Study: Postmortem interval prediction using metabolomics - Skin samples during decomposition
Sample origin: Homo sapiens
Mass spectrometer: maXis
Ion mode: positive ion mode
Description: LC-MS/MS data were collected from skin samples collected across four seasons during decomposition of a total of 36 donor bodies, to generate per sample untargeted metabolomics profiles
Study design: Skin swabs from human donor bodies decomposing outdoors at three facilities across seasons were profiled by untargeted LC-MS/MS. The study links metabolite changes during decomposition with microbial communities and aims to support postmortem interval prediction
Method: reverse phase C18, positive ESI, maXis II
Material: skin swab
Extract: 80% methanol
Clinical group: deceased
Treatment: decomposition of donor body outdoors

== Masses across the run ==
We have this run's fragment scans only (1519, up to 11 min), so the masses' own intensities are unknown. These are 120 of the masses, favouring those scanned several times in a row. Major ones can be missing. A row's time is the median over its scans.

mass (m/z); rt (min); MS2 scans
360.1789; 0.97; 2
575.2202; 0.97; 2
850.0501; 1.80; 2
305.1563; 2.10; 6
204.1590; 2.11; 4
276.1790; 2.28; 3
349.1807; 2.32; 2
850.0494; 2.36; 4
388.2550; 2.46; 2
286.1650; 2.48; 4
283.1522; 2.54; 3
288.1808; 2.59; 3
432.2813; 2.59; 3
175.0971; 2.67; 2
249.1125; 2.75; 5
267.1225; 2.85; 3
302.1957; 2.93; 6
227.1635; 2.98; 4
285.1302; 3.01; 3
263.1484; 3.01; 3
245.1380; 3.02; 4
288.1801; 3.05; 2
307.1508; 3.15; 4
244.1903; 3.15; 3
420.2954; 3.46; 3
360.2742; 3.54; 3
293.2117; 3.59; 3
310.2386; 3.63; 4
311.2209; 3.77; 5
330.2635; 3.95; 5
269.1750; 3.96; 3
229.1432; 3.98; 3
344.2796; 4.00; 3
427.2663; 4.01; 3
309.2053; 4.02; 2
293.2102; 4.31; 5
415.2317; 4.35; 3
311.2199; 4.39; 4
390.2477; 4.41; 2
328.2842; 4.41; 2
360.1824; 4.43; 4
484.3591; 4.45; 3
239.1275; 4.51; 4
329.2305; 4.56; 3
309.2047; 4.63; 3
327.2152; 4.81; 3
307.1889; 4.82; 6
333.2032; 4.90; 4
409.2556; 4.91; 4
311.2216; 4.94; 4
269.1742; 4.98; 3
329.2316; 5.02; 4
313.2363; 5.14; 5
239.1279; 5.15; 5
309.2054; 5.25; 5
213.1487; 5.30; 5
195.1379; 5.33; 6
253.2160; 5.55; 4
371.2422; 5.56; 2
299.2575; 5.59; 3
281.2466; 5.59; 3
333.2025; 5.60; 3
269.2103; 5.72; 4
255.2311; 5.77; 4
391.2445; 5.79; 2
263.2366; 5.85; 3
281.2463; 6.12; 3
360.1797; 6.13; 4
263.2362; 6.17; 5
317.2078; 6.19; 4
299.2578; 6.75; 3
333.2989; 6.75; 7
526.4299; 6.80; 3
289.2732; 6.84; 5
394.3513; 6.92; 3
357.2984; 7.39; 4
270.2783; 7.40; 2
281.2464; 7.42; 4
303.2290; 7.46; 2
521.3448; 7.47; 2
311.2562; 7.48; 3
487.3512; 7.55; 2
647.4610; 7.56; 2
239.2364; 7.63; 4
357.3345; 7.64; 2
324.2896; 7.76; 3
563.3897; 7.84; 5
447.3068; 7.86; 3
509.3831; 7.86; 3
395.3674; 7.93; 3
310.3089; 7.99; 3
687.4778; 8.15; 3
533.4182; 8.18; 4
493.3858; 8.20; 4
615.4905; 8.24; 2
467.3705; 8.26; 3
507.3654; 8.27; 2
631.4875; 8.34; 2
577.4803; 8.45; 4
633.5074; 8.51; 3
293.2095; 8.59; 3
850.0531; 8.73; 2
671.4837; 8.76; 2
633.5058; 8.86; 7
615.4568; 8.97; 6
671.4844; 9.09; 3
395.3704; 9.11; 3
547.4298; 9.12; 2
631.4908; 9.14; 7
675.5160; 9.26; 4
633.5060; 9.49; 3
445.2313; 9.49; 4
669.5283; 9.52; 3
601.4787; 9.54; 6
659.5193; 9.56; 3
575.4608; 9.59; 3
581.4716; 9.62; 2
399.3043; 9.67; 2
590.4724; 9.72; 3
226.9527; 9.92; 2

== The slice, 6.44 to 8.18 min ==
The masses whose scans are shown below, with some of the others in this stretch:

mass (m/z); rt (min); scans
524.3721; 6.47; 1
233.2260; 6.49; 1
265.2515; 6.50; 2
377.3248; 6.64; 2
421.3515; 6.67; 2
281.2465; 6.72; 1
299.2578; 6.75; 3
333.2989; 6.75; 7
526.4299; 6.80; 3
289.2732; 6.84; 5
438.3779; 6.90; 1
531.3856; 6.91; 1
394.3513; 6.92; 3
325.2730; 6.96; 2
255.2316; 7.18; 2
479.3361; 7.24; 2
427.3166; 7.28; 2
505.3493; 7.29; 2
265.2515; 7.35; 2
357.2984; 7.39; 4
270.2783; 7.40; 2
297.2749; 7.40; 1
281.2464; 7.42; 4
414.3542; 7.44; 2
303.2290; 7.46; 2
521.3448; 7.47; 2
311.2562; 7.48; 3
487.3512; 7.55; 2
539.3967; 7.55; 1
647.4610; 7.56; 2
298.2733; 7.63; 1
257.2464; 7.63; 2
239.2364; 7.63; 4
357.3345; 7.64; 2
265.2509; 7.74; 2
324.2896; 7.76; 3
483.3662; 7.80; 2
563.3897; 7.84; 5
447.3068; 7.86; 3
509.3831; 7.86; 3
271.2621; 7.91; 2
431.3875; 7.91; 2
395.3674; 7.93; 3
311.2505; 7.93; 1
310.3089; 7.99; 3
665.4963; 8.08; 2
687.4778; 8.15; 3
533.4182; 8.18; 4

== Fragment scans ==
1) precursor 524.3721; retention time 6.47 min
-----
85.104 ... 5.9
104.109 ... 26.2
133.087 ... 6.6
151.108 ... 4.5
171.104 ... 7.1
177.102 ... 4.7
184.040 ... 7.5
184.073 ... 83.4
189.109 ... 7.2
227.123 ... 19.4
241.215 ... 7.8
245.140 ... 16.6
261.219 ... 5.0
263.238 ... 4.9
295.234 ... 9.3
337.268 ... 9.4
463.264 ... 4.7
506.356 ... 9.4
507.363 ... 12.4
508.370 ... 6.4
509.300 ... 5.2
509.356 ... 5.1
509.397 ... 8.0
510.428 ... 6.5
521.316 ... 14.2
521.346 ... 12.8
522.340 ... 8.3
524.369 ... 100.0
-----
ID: Ion formula probably C26H55NO7P+.

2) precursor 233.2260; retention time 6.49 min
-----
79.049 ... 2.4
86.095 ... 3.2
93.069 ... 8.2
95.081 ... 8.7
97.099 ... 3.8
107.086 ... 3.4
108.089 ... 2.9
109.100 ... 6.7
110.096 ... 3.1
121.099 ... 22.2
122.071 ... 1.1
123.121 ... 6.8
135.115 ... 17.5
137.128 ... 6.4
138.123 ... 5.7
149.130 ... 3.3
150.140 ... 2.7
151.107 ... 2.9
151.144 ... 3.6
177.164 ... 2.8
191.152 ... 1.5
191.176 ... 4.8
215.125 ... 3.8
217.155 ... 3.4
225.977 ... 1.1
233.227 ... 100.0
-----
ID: Losses from the precursor: C4H8 to 177.164. Formula: undetermined. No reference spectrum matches.

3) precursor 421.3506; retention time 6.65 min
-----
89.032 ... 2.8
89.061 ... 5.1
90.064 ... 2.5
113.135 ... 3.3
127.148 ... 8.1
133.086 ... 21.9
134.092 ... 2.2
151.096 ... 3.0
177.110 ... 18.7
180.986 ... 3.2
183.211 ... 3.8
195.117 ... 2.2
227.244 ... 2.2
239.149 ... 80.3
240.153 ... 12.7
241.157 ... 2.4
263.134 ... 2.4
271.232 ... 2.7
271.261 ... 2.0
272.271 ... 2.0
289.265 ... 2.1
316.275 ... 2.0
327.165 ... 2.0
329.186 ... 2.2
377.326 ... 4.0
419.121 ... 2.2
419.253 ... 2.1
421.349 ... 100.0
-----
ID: Likely formula C23H48O6 ([M+H]+, ion C23H49O6+). Estimated probability 0.95.
Peaks: 421.349 C23H49O6+ precursor; 377.326 C21H45O5+ loss of C2H4O; 239.149 C10H23O6+ loss of C13H26; 183.211 C13H27+; 127.148 C9H19+
Chance of each structure for C23H48O6 [M+H]+: 2-[2-[2-[2-(2-tridecoxyethoxy)ethoxy]ethoxy]ethoxy]ethanol, CCCCCCCCCCCCCOCCOCCOCCOCCOCCO: 0.16; CC(C)CCCCCCCCCCOCCOCCOCCOCCOCCO: 0.04; not listed: 0.80

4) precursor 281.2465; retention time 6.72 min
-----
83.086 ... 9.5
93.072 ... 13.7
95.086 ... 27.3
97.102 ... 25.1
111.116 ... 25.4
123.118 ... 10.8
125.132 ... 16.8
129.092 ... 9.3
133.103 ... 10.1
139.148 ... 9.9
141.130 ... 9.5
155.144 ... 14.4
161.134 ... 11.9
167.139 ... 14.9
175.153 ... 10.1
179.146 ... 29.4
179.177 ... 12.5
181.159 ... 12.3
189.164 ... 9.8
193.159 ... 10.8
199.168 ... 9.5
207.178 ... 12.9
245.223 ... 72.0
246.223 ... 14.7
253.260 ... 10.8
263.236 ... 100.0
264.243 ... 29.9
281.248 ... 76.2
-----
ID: Ion formula C18H33O2+; adduct and structure open. Estimated probability 1.00.
Peaks: 281.248 C18H33O2+ precursor; 263.236 C18H31O+ loss of H2O; 199.168 C12H23O2+ loss of C6H10; 193.159 C13H21O+ loss of C5H12O; 181.159 C12H21O+ loss of C6H12O; 155.144 C10H19O+ loss of C8H14O; 139.148 C10H19+ loss of C8H14O2; 133.103 C10H13+; 129.092 C7H13O2+ loss of C11H20; 125.132 C9H17+ loss of C9H16O2; 123.118 C9H15+ loss of C9H18O2; 111.116 C8H15+ loss of C10H18O2; 97.102 C7H13+ loss of C11H20O2; 95.086 C7H11+ loss of C11H22O2; 93.072 C7H9+ loss of C11H24O2; 83.086 C6H11+ loss of C12H22O2

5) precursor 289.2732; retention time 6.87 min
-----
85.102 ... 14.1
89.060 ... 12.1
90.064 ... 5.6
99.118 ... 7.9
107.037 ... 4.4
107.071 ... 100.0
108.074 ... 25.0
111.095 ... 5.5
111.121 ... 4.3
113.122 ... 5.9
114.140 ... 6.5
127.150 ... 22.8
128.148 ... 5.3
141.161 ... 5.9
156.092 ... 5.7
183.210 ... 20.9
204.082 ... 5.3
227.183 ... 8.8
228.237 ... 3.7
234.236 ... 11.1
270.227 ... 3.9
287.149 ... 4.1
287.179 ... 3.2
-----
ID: Likely formula C17H36O3 ([M+H]+, ion C17H37O3+). Estimated probability 0.93.
Peaks: 183.210 C13H27+ loss of C4H10O3; 127.150 C9H19+ loss of C8H18O3; 107.071 C4H11O3+ loss of C13H26; 99.118 C7H15+ loss of C10H22O3; 85.102 C6H13+
Chance of each structure for C17H36O3 [M+H]+: 2-(2-tridecoxyethoxy)ethanol, CCCCCCCCCCCCCOCCOCCO: 0.16; not listed: 0.84

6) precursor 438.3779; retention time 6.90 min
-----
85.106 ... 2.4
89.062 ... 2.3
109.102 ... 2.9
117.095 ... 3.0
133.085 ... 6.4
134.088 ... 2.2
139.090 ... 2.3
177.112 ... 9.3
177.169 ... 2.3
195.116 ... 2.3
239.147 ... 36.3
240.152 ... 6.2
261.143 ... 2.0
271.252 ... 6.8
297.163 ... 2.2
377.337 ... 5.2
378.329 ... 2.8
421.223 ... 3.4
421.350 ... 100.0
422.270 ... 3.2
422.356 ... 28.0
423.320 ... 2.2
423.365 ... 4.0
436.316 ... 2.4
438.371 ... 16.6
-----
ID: Likely formula C23H48O6 ([M+NH4]+, ion C23H52NO6+). Estimated probability 0.93.
Peaks: 421.350 C23H49O6+ loss of NH3; 239.147 C10H23O6+ loss of C13H29N
Chance of each structure for C23H48O6 [M+NH4]+: 2-[2-[2-[2-(2-tridecoxyethoxy)ethoxy]ethoxy]ethoxy]ethanol, CCCCCCCCCCCCCOCCOCCOCCOCCOCCO: 0.37; CCCCCCCCCCC(C)COCCOCCOCCOCCOCCO (in silico): 0.03; not listed: 0.60

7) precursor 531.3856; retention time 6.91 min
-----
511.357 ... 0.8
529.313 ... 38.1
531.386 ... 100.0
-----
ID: Ion formula probably C27H56NaO8+. This ion alone may not settle the call.

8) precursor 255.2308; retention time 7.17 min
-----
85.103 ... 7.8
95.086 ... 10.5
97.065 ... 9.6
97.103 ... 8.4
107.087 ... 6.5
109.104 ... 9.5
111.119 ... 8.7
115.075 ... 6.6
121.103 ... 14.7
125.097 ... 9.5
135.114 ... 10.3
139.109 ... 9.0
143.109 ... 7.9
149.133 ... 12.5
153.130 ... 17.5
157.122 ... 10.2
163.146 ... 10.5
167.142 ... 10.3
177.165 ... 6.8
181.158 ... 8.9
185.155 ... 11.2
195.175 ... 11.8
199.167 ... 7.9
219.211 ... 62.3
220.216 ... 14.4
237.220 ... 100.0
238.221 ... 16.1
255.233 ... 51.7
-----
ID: Ion formula C16H31O2+; adduct and structure open. Estimated probability 1.00.
Peaks: 255.233 C16H31O2+ precursor; 237.220 C16H29O+ loss of H2O; 219.211 C16H27+ loss of 2 H2O; 195.175 C13H23O+ loss of C3H8O; 185.155 C11H21O2+ loss of C5H10; 181.158 C12H21O+ loss of C4H10O; 177.165 C13H21+; 167.142 C11H19O+ loss of C5H12O; 157.122 C9H17O2+ loss of C7H14; 125.097 C8H13O+ loss of C8H18O; 115.075 C6H11O2+ loss of C10H20; 107.087 C8H11+; 97.065 C6H9O+ loss of C10H22O; 95.086 C7H11+ loss of C9H20O2

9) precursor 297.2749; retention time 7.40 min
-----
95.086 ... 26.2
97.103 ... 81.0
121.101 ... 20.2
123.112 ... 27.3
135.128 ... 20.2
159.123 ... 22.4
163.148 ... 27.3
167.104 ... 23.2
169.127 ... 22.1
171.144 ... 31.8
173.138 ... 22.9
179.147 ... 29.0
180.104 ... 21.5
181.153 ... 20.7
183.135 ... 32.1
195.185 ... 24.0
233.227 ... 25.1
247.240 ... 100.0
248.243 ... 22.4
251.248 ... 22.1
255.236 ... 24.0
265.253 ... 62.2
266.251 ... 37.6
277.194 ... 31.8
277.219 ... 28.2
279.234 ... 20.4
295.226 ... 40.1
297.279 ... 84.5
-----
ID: Ion formula probably C19H37O2+. A better scan would help confirm this. Much of the strong signal is not assigned to this ion.

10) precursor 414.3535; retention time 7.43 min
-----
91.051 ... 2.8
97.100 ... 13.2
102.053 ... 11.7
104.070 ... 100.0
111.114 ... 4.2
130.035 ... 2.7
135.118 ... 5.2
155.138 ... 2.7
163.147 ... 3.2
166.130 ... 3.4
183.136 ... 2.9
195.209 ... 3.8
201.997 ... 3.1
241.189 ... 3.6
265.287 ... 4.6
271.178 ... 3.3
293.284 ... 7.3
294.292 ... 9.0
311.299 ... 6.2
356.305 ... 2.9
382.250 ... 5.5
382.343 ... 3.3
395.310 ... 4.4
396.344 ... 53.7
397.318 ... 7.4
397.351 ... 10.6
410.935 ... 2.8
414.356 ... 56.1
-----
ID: Ion formula C24H48NO4+; adduct and structure open. Estimated probability 1.00.
Peaks: 414.356 C24H48NO4+ precursor; 396.344 C24H46NO3+ loss of H2O; 293.284 C20H37O+ loss of C4H11NO3; 265.287 C19H37+ loss of C5H11NO4; 135.118 C10H15+; 104.070 C4H10NO2+; 102.053 C4H8NO2+; 97.100 C7H13+

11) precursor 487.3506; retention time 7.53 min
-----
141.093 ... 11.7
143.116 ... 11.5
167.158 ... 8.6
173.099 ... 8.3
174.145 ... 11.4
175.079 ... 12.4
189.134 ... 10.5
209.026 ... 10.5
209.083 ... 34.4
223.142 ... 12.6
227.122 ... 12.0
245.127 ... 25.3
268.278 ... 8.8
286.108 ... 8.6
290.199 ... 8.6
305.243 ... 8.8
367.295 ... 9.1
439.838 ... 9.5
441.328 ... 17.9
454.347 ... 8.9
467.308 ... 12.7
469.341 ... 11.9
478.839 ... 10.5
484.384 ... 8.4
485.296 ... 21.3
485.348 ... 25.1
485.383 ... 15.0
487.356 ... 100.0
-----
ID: Losses from the precursor: H2O to 469.341. By mass alone: 141.093 C8H13O2+. Formula: undetermined. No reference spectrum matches.

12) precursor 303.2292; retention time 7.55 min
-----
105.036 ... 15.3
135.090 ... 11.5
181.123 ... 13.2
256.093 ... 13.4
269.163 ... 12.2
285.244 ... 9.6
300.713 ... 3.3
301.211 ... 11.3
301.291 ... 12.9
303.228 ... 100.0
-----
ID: Ion formula probably C18H32NaO2+. This ion alone may not settle the call.

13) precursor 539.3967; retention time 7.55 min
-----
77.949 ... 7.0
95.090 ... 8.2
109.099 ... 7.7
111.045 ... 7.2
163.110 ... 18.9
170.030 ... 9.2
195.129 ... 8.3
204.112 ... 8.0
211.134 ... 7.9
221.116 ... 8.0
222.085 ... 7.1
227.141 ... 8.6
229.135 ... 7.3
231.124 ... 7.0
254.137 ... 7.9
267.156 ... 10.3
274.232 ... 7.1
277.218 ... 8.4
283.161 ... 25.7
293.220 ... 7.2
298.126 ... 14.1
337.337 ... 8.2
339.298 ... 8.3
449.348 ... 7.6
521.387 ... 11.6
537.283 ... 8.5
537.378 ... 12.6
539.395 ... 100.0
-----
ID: Losses from the precursor: H2O to 521.387. Formula: undetermined. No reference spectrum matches.

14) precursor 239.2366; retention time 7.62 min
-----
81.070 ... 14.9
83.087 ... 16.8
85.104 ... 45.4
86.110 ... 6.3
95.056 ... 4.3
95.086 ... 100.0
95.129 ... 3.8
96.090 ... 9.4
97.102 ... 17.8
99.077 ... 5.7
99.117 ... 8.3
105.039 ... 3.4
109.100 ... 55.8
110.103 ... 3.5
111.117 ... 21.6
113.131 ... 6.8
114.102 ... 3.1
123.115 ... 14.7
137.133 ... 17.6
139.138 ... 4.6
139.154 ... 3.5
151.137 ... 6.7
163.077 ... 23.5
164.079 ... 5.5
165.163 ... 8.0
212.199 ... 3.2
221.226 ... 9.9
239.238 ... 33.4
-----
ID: Ion formula C16H31O+; adduct and structure open. Estimated probability 1.00.
Peaks: 239.238 C16H31O+ precursor; 221.226 C16H29+ loss of H2O; 165.163 C12H21+ loss of C4H10O; 137.133 C10H17+ loss of C6H14O; 113.131 C8H17+ loss of C8H14O; 111.117 C8H15+ loss of C8H16O; 109.100 C8H13+ loss of C8H18O; 99.117 C7H15+ loss of C9H16O; 97.102 C7H13+ loss of C9H18O; 95.086 C7H11+ loss of C9H20O; 83.087 C6H11+ loss of C10H20O; 81.070 C6H9+ loss of C10H22O

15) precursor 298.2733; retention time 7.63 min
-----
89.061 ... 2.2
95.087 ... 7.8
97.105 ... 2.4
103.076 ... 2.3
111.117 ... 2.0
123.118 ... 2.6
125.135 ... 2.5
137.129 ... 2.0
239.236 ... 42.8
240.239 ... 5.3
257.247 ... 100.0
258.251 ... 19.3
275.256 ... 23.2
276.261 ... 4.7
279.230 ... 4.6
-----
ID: Ion formula C18H36NO2+; adduct and structure open. Estimated probability 0.95.
Peaks: 257.247 C16H33O2+ loss of C2H3N; 239.236 C16H31O+ loss of C2H5NO; 95.087 C7H11+

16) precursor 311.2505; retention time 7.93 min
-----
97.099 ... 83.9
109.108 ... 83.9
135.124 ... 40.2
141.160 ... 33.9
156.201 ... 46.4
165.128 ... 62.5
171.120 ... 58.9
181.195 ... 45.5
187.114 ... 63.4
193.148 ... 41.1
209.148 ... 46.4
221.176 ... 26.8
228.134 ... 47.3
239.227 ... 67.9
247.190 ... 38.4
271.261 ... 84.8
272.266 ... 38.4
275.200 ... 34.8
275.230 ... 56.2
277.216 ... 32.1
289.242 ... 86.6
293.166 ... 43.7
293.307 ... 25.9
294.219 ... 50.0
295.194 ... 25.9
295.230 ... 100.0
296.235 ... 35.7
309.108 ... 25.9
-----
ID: Losses from the precursor: 2 H2O to 275.230. Formula: undetermined. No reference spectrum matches.

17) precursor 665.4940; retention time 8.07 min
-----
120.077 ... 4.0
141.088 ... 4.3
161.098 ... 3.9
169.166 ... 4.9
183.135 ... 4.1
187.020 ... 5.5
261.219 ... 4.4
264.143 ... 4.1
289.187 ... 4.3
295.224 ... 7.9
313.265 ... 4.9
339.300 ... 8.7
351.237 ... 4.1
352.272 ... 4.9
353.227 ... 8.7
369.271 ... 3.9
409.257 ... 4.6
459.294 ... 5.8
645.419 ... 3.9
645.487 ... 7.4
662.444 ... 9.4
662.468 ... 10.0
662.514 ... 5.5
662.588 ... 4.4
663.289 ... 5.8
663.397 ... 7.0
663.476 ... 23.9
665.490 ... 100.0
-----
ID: Losses from the precursor: HF to 645.487. Formula: undetermined. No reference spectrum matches.

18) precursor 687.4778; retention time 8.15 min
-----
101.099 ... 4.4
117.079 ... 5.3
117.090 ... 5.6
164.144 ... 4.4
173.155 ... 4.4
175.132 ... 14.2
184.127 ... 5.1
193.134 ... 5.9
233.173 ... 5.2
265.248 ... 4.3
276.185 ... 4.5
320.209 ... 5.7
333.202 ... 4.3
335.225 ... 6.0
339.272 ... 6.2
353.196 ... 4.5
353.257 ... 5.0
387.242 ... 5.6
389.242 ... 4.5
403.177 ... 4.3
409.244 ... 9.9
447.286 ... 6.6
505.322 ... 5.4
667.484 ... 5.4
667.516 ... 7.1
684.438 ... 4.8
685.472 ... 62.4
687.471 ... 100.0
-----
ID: By mass alone: 173.155 C10H21O2+, 164.144 C11H18N+. Formula: undetermined. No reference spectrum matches.

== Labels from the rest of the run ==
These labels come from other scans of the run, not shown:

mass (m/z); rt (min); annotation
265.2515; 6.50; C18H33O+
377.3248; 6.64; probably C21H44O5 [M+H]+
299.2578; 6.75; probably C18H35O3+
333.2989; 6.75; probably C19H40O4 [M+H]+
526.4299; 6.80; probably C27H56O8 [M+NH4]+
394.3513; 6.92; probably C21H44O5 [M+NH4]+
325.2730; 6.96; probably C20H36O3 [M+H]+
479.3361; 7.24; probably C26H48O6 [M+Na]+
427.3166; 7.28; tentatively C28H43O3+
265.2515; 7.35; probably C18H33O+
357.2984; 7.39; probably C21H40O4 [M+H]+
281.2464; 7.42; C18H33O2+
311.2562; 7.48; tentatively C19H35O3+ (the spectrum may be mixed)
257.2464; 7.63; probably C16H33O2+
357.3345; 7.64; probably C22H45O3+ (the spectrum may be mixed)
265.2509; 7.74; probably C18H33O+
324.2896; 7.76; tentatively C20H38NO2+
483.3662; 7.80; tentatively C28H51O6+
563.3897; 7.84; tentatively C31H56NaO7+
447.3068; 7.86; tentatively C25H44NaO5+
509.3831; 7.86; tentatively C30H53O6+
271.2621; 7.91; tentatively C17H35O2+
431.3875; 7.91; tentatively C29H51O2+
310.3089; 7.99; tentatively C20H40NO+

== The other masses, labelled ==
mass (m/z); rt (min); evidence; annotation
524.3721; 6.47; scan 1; tentatively C26H55NO7P+
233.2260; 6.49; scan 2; unknown
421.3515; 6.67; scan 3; probably C23H48O6 [M+H]+
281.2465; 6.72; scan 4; C18H33O2+
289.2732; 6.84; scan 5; probably C17H36O3 [M+H]+
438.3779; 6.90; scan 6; probably C23H48O6 [M+NH4]+
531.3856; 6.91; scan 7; tentatively C27H56NaO8+
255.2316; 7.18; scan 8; C16H31O2+
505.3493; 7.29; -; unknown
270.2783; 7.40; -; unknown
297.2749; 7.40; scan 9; tentatively C19H37O2+ (the spectrum may be mixed)
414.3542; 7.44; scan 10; C24H48NO4+
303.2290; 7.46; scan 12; tentatively C18H32NaO2+
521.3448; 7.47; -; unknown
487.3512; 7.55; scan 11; unknown
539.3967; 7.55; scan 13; unknown
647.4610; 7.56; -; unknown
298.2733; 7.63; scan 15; C18H36NO2+
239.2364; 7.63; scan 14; C16H31O+
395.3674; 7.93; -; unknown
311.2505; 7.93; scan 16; unknown
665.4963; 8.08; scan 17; unknown
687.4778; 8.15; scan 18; unknown
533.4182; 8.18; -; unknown